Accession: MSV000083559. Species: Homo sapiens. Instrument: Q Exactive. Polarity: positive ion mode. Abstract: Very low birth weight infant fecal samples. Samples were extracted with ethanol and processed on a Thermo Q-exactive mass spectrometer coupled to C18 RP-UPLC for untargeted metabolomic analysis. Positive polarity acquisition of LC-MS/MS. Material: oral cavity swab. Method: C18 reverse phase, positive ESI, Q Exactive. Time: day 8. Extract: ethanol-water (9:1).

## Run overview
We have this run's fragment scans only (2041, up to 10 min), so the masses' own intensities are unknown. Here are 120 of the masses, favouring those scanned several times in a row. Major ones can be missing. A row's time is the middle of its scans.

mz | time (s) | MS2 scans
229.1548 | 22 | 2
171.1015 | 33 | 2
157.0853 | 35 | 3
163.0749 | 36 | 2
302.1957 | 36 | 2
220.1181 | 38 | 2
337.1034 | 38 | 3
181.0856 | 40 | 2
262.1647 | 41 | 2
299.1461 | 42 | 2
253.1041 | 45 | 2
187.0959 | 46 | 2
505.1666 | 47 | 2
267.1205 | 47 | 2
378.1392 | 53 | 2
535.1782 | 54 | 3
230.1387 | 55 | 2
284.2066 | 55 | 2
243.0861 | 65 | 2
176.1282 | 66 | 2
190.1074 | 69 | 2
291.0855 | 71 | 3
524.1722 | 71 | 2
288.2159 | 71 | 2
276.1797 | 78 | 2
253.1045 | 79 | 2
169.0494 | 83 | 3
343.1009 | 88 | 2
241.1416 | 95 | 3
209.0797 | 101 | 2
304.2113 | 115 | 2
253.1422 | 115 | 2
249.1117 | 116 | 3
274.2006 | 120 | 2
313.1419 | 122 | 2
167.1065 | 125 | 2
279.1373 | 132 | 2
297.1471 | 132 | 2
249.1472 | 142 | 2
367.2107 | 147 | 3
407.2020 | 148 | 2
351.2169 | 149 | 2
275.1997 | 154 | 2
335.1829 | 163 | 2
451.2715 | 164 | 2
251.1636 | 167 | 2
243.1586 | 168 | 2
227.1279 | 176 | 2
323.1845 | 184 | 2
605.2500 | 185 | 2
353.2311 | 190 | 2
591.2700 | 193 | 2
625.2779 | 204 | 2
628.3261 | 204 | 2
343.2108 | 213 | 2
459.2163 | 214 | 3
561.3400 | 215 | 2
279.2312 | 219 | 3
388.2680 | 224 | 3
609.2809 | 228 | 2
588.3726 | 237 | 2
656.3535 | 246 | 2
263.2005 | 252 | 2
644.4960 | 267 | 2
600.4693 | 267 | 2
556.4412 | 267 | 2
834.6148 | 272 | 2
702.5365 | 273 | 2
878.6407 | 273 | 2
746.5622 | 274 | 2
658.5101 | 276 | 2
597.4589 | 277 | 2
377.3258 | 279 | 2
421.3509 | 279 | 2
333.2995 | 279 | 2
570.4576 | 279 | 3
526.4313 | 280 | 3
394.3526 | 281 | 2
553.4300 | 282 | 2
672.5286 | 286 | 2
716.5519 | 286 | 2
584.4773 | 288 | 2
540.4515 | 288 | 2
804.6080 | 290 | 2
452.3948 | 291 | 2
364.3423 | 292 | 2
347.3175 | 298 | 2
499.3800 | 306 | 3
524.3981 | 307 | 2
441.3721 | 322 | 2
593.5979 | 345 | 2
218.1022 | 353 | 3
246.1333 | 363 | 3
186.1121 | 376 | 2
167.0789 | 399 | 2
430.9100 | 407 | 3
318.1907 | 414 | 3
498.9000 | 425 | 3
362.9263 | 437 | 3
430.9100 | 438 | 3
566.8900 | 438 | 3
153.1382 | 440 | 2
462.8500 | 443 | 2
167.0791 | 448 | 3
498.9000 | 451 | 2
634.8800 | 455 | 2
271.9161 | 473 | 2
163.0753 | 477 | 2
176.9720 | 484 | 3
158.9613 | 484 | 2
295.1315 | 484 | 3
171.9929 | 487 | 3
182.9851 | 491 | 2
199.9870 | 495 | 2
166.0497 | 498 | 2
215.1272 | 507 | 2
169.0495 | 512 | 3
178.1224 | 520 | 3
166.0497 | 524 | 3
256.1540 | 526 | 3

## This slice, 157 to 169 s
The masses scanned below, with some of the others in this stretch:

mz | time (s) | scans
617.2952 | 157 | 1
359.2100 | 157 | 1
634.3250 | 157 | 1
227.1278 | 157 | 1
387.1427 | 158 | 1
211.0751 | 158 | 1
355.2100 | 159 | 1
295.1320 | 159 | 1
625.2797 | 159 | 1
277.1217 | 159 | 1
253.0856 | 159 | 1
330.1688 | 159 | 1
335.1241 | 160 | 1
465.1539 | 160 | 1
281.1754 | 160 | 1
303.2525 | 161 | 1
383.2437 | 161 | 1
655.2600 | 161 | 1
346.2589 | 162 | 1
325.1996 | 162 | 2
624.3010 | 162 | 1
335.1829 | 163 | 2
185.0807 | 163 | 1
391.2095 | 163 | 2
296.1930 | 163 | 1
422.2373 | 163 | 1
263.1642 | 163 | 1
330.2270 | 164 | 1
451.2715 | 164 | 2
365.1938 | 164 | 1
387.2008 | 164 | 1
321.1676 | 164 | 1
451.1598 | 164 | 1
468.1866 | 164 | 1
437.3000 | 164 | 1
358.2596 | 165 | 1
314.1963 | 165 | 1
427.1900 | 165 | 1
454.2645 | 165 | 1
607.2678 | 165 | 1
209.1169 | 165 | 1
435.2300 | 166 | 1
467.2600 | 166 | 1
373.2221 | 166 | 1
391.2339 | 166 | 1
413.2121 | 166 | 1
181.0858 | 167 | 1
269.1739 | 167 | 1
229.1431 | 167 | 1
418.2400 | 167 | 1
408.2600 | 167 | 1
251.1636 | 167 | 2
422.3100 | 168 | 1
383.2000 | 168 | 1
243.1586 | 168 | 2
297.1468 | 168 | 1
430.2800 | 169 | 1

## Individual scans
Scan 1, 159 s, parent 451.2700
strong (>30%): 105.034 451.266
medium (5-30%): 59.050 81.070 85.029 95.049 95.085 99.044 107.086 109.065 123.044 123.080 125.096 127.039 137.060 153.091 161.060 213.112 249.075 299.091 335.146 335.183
Best ion formula, uncertain: C25H39O7+. A better scan would help confirm this. (p = 0.73).
Peak formulas, by exact mass: 451.266 C25H39O7+ precursor; 335.183 C19H27O5+; 249.075 C13H13O5+; 213.112 C11H17O4+; 161.060 C10H9O2+; 153.091 C9H13O2+; 137.060 C8H9O2+; 127.039 C6H7O3+; 123.044 C7H7O2+; 109.065 C7H9O+; 107.086 C8H11+; 105.034 C7H5O+; 99.044 C5H7O2+; 95.085 C7H11+; 95.049 C6H7O+; 85.029 C4H5O2+; 81.070 C6H9+; 59.050 C3H7O+

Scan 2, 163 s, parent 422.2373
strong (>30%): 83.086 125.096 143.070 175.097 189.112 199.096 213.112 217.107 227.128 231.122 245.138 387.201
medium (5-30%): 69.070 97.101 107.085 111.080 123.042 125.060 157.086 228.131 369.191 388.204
Best ion formula, uncertain: C19H36NO9+.
Peak formulas, by exact mass: 387.201 C19H31O8+; 369.191 C19H29O7+; 245.138 C12H21O5+; 231.122 C11H19O5+; 227.128 C12H19O4+; 217.107 C10H17O5+; 213.112 C11H17O4+; 199.096 C10H15O4+; 189.112 C9H17O4+; 175.097 C8H15O4+; 157.086 C8H13O3+; 143.070 C7H11O3+; 125.060 C7H9O2+; 111.080 C7H11O+; 107.085 C8H11+; 97.101 C7H13+; 83.086 C6H11+; 69.070 C5H9+

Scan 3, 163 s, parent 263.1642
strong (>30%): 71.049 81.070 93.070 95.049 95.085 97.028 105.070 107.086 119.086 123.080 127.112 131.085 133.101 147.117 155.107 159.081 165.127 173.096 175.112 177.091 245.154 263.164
Ion formula C16H23O3+; adduct and structure open. (p = 1.00).
Peak formulas, by exact mass: 263.164 C16H23O3+ precursor; 245.154 C16H21O2+; 177.091 C11H13O2+; 175.112 C12H15O+; 173.096 C12H13O+; 165.127 C11H17O+; 159.081 C11H11O+; 155.107 C9H15O2+; 147.117 C11H15+; 133.101 C10H13+; 131.085 C10H11+; 127.112 C8H15O+; 119.086 C9H11+; 107.086 C8H11+; 105.070 C8H9+; 97.028 C5H5O2+; 95.085 C7H11+; 95.049 C6H7O+; 93.070 C7H9+; 81.070 C6H9+; 71.049 C4H7O+

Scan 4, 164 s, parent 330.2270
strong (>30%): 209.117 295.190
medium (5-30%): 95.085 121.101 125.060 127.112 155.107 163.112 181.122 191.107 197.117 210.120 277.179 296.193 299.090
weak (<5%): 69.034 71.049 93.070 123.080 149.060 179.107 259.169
Likely formula C17H28O5 ([M+NH4]+, ion C17H32NO5+). Much of the strong signal is not assigned to this ion.

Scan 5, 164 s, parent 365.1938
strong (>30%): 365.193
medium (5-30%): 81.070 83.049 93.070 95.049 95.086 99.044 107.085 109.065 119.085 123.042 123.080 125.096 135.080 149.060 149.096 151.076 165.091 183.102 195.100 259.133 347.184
Ion formula C20H29O6+; adduct and structure open. A better scan would help confirm this. (p = 0.97).
Peak formulas, by exact mass: 365.193 C20H29O6+ precursor; 347.184 C20H27O5+; 259.133 C16H19O3+; 183.102 C10H15O3+; 165.091 C10H13O2+; 151.076 C9H11O2+; 149.096 C10H13O+; 149.060 C9H9O2+; 135.080 C9H11O+; 119.085 C9H11+; 109.065 C7H9O+; 107.085 C8H11+; 99.044 C5H7O2+; 95.086 C7H11+; 95.049 C6H7O+; 93.070 C7H9+; 83.049 C5H7O+; 81.070 C6H9+

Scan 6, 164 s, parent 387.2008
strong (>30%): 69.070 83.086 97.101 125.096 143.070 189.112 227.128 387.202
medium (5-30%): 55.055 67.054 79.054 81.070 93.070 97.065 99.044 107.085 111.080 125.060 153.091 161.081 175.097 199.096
Likely formula C19H30O8 ([M+H]+, ion C19H31O8+). (p = 0.79).
Peak formulas, by exact mass: 387.202 C19H31O8+ precursor; 227.128 C12H19O4+; 199.096 C10H15O4+; 189.112 C9H17O4+; 175.097 C8H15O4+; 161.081 C7H13O4+; 153.091 C9H13O2+; 143.070 C7H11O3+; 125.060 C7H9O2+; 111.080 C7H11O+; 107.085 C8H11+; 99.044 C5H7O2+; 97.101 C7H13+; 97.065 C6H9O+; 93.070 C7H9+; 83.086 C6H11+; 81.070 C6H9+; 79.054 C6H7+; 69.070 C5H9+; 67.054 C5H7+; 55.055 C4H7+

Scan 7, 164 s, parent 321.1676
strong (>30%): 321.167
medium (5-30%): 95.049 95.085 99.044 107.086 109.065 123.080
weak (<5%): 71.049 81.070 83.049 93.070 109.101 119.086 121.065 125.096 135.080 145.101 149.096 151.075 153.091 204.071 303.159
Best ion formula, uncertain: C18H25O5+. A better scan would help confirm this. (p = 0.70).
Peak formulas, by exact mass: 321.167 C18H25O5+ precursor; 303.159 C18H23O4+; 153.091 C9H13O2+; 151.075 C9H11O2+; 149.096 C10H13O+; 145.101 C11H13+; 135.080 C9H11O+; 121.065 C8H9O+; 119.086 C9H11+; 109.101 C8H13+; 109.065 C7H9O+; 107.086 C8H11+; 99.044 C5H7O2+; 95.085 C7H11+; 95.049 C6H7O+; 93.070 C7H9+; 83.049 C5H7O+; 81.070 C6H9+; 71.049 C4H7O+

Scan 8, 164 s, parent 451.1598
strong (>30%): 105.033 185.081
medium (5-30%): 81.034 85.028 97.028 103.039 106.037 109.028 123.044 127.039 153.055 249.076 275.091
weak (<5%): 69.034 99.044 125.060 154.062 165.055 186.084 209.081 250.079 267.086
Likely formula C22H26O10 ([M+H]+, ion C22H27O10+). (p = 0.93).
Peak formulas, by exact mass: 275.091 C15H15O5+; 267.086 C13H15O6+; 249.076 C13H13O5+; 185.081 C9H13O4+; 153.055 C8H9O3+; 127.039 C6H7O3+; 123.044 C7H7O2+; 109.028 C6H5O2+; 105.033 C7H5O+; 103.039 C4H7O3+; 97.028 C5H5O2+; 85.028 C4H5O2+; 81.034 C5H5O+; 69.034 C4H5O+
Structure candidates for C22H26O10 [M+H]+, most likely first: COc1cc(OC2OC(COC(=O)c3ccccc3)C(O)C(O)C2O)cc(OC)c1OC (in silico), p=18%; other, p=82%

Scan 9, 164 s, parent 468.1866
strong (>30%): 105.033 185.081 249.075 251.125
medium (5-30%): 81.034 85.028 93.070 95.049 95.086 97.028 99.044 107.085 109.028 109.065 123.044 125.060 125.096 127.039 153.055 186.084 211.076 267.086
Appears at about the same time as scan 8, and together they fit one molecule, C22H26O10, as [M+H]+ there and [M+NH4]+ here. So this ion is probably C22H30NO10+.
Peak formulas, by exact mass: 267.086 C13H15O6+; 249.075 C13H13O5+; 211.076 C14H11O2+; 185.081 C9H13O4+; 153.055 C8H9O3+; 127.039 C6H7O3+; 125.060 C7H9O2+; 123.044 C7H7O2+; 109.065 C7H9O+; 109.028 C6H5O2+; 107.085 C8H11+; 105.033 C7H5O+; 99.044 C5H7O2+; 97.028 C5H5O2+; 95.086 C7H11+; 95.049 C6H7O+; 93.070 C7H9+; 85.028 C4H5O2+; 81.034 C5H5O+

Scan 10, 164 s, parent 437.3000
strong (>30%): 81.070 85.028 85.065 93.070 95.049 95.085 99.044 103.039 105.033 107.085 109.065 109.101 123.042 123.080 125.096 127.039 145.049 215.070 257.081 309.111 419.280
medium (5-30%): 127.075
Small ions: 109.101 C8H13+, 107.085 C8H11+, 103.039 C4H7O3+, 95.085 C7H11+, 93.070 C7H9+, 85.028 C4H5O2+, 81.070 C6H9+.

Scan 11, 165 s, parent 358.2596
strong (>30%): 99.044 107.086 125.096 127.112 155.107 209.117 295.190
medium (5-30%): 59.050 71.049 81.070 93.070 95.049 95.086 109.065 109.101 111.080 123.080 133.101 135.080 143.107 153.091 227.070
Best ion formula, uncertain: C19H36NO5+. (p = 0.64).
Peak formulas, by exact mass: 295.190 C17H27O4+; 155.107 C9H15O2+; 153.091 C9H13O2+; 143.107 C8H15O2+; 135.080 C9H11O+; 133.101 C10H13+; 127.112 C8H15O+; 111.080 C7H11O+; 109.101 C8H13+; 109.065 C7H9O+; 107.086 C8H11+; 99.044 C5H7O2+; 95.086 C7H11+; 95.049 C6H7O+; 93.070 C7H9+; 81.070 C6H9+; 71.049 C4H7O+; 59.050 C3H7O+

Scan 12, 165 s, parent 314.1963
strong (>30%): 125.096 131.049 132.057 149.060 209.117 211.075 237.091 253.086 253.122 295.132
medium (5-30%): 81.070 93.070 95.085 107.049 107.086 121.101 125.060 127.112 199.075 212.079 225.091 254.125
Small ions: 107.086 C8H11+, 95.085 C7H11+, 93.070 C7H9+, 81.070 C6H9+.

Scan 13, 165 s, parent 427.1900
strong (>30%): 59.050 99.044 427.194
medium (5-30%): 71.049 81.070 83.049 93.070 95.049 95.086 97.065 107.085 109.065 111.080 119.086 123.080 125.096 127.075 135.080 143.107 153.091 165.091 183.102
Best ion formula, uncertain: C19H32NaO9+.
Peak formulas, by exact mass: 427.194 C19H32NaO9+ precursor; 183.102 C10H15O3+; 165.091 C10H13O2+; 153.091 C9H13O2+; 143.107 C8H15O2+; 135.080 C9H11O+; 127.075 C7H11O2+; 119.086 C9H11+; 111.080 C7H11O+; 109.065 C7H9O+; 107.085 C8H11+; 99.044 C5H7O2+; 97.065 C6H9O+; 95.086 C7H11+; 95.049 C6H7O+; 93.070 C7H9+; 83.049 C5H7O+; 81.070 C6H9+; 71.049 C4H7O+; 59.050 C3H7O+

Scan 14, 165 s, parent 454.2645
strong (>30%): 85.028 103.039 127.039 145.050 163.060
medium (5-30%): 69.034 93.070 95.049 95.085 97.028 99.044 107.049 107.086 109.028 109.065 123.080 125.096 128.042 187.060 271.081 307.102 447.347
Likely formula C20H36O10 ([M+NH4]+, ion C20H40NO10+). (p = 1.00).
Peak formulas, by exact mass: 187.060 C8H11O5+; 163.060 C6H11O5+; 145.050 C6H9O4+; 127.039 C6H7O3+; 109.065 C7H9O+; 109.028 C6H5O2+; 107.086 C8H11+; 107.049 C7H7O+; 103.039 C4H7O3+; 99.044 C5H7O2+; 97.028 C5H5O2+; 95.085 C7H11+; 95.049 C6H7O+; 93.070 C7H9+; 85.028 C4H5O2+; 69.034 C4H5O+

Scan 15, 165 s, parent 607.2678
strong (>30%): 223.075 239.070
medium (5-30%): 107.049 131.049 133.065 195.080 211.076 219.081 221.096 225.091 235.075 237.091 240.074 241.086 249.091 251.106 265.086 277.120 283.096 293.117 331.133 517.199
Ranked ion formulas (unconfirmed): C38H39O7+ 0.16; C26H43N2O14+ 0.10.

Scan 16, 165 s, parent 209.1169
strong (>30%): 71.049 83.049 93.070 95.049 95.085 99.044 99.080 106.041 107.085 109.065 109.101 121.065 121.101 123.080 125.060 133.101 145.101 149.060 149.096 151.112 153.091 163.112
Ion formula C12H17O3+; adduct and structure open. (p = 1.00).
Peak formulas, by exact mass: 163.112 C11H15O+; 153.091 C9H13O2+; 151.112 C10H15O+; 149.096 C10H13O+; 149.060 C9H9O2+; 145.101 C11H13+; 133.101 C10H13+; 125.060 C7H9O2+; 121.065 C8H9O+; 109.101 C8H13+; 109.065 C7H9O+; 107.085 C8H11+; 99.080 C6H11O+; 99.044 C5H7O2+; 95.085 C7H11+; 95.049 C6H7O+; 93.070 C7H9+; 83.049 C5H7O+; 71.049 C4H7O+

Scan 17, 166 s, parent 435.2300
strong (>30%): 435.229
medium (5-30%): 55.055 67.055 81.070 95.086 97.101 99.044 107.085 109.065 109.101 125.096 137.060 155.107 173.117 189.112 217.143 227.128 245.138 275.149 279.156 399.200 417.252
Ranked ion formulas (unconfirmed): C23H35N2O4S+ 0.08. Small ions: 109.101 C8H13+, 107.085 C8H11+, 97.101 C7H13+, 95.086 C7H11+, 81.070 C6H9+, 67.055 C5H7+, 55.055 C4H7+.

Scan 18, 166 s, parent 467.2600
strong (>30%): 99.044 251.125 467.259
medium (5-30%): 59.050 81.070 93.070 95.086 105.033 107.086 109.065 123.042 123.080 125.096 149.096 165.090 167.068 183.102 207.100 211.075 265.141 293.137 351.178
Small ions: 107.086 C8H11+, 95.086 C7H11+, 93.070 C7H9+, 81.070 C6H9+, 59.050 C3H7O+.

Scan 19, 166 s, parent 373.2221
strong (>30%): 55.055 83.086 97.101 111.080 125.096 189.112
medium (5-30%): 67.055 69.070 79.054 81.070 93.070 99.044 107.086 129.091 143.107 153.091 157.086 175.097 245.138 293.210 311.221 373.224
Likely formula C19H32O7 ([M+H]+, ion C19H33O7+). (p = 0.71).
Peak formulas, by exact mass: 373.224 C19H33O7+ precursor; 311.221 C18H31O4+; 293.210 C18H29O3+; 245.138 C12H21O5+; 189.112 C9H17O4+; 175.097 C8H15O4+; 157.086 C8H13O3+; 153.091 C9H13O2+; 143.107 C8H15O2+; 129.091 C7H13O2+; 111.080 C7H11O+; 107.086 C8H11+; 99.044 C5H7O2+; 97.101 C7H13+; 93.070 C7H9+; 83.086 C6H11+; 81.070 C6H9+; 79.054 C6H7+; 69.070 C5H9+; 67.055 C5H7+; 55.055 C4H7+

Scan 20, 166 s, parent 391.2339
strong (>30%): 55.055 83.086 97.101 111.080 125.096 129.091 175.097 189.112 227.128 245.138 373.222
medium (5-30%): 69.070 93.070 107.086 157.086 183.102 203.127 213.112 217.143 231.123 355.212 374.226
Best ion formula, uncertain: C19H35O8+.
Peak formulas, by exact mass: 373.222 C19H33O7+; 355.212 C19H31O6+; 245.138 C12H21O5+; 231.123 C11H19O5+; 227.128 C12H19O4+; 217.143 C11H21O4+; 213.112 C11H17O4+; 203.127 C10H19O4+; 189.112 C9H17O4+; 183.102 C10H15O3+; 175.097 C8H15O4+; 157.086 C8H13O3+; 129.091 C7H13O2+; 111.080 C7H11O+; 107.086 C8H11+; 97.101 C7H13+; 93.070 C7H9+; 83.086 C6H11+; 69.070 C5H9+; 55.055 C4H7+

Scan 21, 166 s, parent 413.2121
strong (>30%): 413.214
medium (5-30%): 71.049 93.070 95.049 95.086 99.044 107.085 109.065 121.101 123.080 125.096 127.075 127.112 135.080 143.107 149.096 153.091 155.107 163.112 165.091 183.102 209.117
Likely formula C19H34O8 ([M+Na]+, ion C19H34NaO8+). A better scan would help confirm this. (p = 0.75).
Peak formulas, by exact mass: 413.214 C19H34NaO8+ precursor; 209.117 C12H17O3+; 183.102 C10H15O3+; 165.091 C10H13O2+; 163.112 C11H15O+; 155.107 C9H15O2+; 153.091 C9H13O2+; 149.096 C10H13O+; 143.107 C8H15O2+; 135.080 C9H11O+; 127.112 C8H15O+; 127.075 C7H11O2+; 109.065 C7H9O+; 107.085 C8H11+; 99.044 C5H7O2+; 95.086 C7H11+; 95.049 C6H7O+; 93.070 C7H9+; 71.049 C4H7O+

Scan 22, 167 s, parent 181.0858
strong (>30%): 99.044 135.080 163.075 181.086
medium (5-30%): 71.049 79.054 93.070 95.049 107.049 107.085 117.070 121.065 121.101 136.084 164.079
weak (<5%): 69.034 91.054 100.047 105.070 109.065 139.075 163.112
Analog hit: Phloroglucinol | Oc1cc(O)cc(O)c1 | [M+H]+ | delta +54.0470 | +C4H6. (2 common, 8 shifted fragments) Likely C10H12O3, observed as [M+H]+. The formula is firmer than the structure.
Peak formulas, by exact mass: 181.086 C10H13O3+ precursor; 163.075 C10H11O2+; 135.080 C9H11O+; 121.065 C8H9O+; 107.085 C8H11+; 99.044 C5H7O2+; 71.049 C4H7O+

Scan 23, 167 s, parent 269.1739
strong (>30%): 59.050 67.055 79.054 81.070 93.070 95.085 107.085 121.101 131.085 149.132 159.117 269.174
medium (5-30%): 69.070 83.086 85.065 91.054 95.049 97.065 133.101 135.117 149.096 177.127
Ion formula C15H25O4+; adduct and structure open. (p = 1.00).
Peak formulas, by exact mass: 269.174 C15H25O4+ precursor; 177.127 C12H17O+; 159.117 C12H15+; 149.132 C11H17+; 149.096 C10H13O+; 135.117 C10H15+; 133.101 C10H13+; 131.085 C10H11+; 107.085 C8H11+; 97.065 C6H9O+; 95.085 C7H11+; 95.049 C6H7O+; 93.070 C7H9+; 91.054 C7H7+; 85.065 C5H9O+; 83.086 C6H11+; 81.070 C6H9+; 79.054 C6H7+; 69.070 C5H9+; 67.055 C5H7+; 59.050 C3H7O+

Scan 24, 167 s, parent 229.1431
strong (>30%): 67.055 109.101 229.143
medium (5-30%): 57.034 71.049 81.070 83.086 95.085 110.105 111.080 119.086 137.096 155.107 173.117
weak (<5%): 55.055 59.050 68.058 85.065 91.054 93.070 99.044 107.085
Likely formula C12H20O4 ([M+H]+, ion C12H21O4+). (p = 0.96).
Peak formulas, by exact mass: 229.143 C12H21O4+ precursor; 173.117 C9H17O3+; 155.107 C9H15O2+; 137.096 C9H13O+; 119.086 C9H11+; 111.080 C7H11O+; 109.101 C8H13+; 95.085 C7H11+; 93.070 C7H9+; 91.054 C7H7+; 85.065 C5H9O+; 83.086 C6H11+; 81.070 C6H9+; 71.049 C4H7O+; 67.055 C5H7+; 57.034 C3H5O+

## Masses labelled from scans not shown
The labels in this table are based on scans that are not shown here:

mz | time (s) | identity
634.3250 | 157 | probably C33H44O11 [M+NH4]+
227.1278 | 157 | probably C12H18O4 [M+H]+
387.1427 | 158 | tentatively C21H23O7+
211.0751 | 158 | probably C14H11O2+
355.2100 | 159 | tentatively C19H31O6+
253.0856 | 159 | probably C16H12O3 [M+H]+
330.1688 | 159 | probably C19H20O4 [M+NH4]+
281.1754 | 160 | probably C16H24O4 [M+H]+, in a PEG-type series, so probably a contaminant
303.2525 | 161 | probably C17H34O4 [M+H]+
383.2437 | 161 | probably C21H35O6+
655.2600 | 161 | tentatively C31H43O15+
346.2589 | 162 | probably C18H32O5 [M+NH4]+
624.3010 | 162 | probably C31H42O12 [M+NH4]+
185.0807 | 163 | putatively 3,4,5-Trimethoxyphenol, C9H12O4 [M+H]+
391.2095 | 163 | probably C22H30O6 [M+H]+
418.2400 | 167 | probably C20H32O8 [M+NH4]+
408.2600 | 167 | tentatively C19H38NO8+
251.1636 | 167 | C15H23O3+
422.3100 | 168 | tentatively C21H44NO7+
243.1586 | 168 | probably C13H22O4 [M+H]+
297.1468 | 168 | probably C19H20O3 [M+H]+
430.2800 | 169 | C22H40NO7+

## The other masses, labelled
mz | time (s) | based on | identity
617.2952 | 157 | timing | probably [M+H]+ of the molecule that gives 634.3250 (C33H44O11)
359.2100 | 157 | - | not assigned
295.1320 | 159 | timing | probably [M+H-H2O]+ of the molecule that gives 330.1688 (C19H20O4)
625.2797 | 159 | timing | probably [2M+H]+ of the molecule that gives 330.1688 (C19H20O4)
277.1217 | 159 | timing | probably [M+H-2H2O]+ of the molecule that gives 330.1688 (C19H20O4)
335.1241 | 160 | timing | probably [M+Na]+ of the molecule that gives 330.1688 (C19H20O4)
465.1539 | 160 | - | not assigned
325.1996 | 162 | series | probably an ethoxylated polymer, in a series with steps of C2H4O
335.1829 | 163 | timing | probably [M+Na]+ of the molecule that gives 330.2270 (C17H28O5)
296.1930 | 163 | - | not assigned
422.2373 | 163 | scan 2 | tentatively C19H36NO9+
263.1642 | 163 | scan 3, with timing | probably [M+H-H2O]+ of the molecule that gives 281.1754 (C16H24O4), in a PEG-type series, so probably a contaminant
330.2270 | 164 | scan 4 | probably C17H28O5 [M+NH4]+ (the spectrum may be mixed)
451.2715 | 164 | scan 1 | tentatively C25H39O7+
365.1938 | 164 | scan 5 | probably C20H29O6+
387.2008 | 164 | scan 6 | probably C19H30O8 [M+H]+
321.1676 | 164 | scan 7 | tentatively C18H25O5+
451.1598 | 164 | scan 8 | probably C22H26O10 [M+H]+
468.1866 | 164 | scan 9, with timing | probably [M+NH4]+ of the molecule that gives 451.1598 (C22H26O10)
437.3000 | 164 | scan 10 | not assigned
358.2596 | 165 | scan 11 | tentatively C19H36NO5+
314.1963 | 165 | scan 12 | not assigned
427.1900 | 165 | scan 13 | tentatively C19H32NaO9+
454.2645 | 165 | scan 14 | probably C20H36O10 [M+NH4]+
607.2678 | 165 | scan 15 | not assigned
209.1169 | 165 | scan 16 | C12H17O3+
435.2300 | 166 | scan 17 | not assigned
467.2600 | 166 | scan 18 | not assigned
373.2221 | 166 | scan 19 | probably C19H32O7 [M+H]+
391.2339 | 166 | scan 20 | tentatively C19H35O8+
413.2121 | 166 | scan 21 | probably C19H34O8 [M+Na]+
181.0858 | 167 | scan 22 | probably C10H12O3 [M+H]+
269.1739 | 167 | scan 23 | C15H25O4+
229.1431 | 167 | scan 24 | probably C12H20O4 [M+H]+
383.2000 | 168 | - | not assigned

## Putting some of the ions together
- At 157 s, 2 masses probably come from one molecule, C33H44O11: 634.3250 [M+NH4]+ and 617.2952 [M+H]+.
- At 159 s, 5 masses probably come from one molecule, C19H20O4: 330.1688 [M+NH4]+, 335.1241 [M+Na]+, 295.1320 [M+H-H2O]+, 277.1217 [M+H-2H2O]+ and 625.2797 [2M+H]+.
- At 160 s, 2 masses probably come from one molecule, C16H24O4, in a PEG-type series, so probably a contaminant: 281.1754 [M+H]+ and 263.1642 [M+H-H2O]+.
- At 164 s, 2 masses probably come from one molecule, C17H28O5: 330.2270 [M+NH4]+ and 335.1829 [M+Na]+.
- At 164 s, 2 masses probably come from one molecule, C22H26O10: 451.1598 [M+H]+ and 468.1866 [M+NH4]+.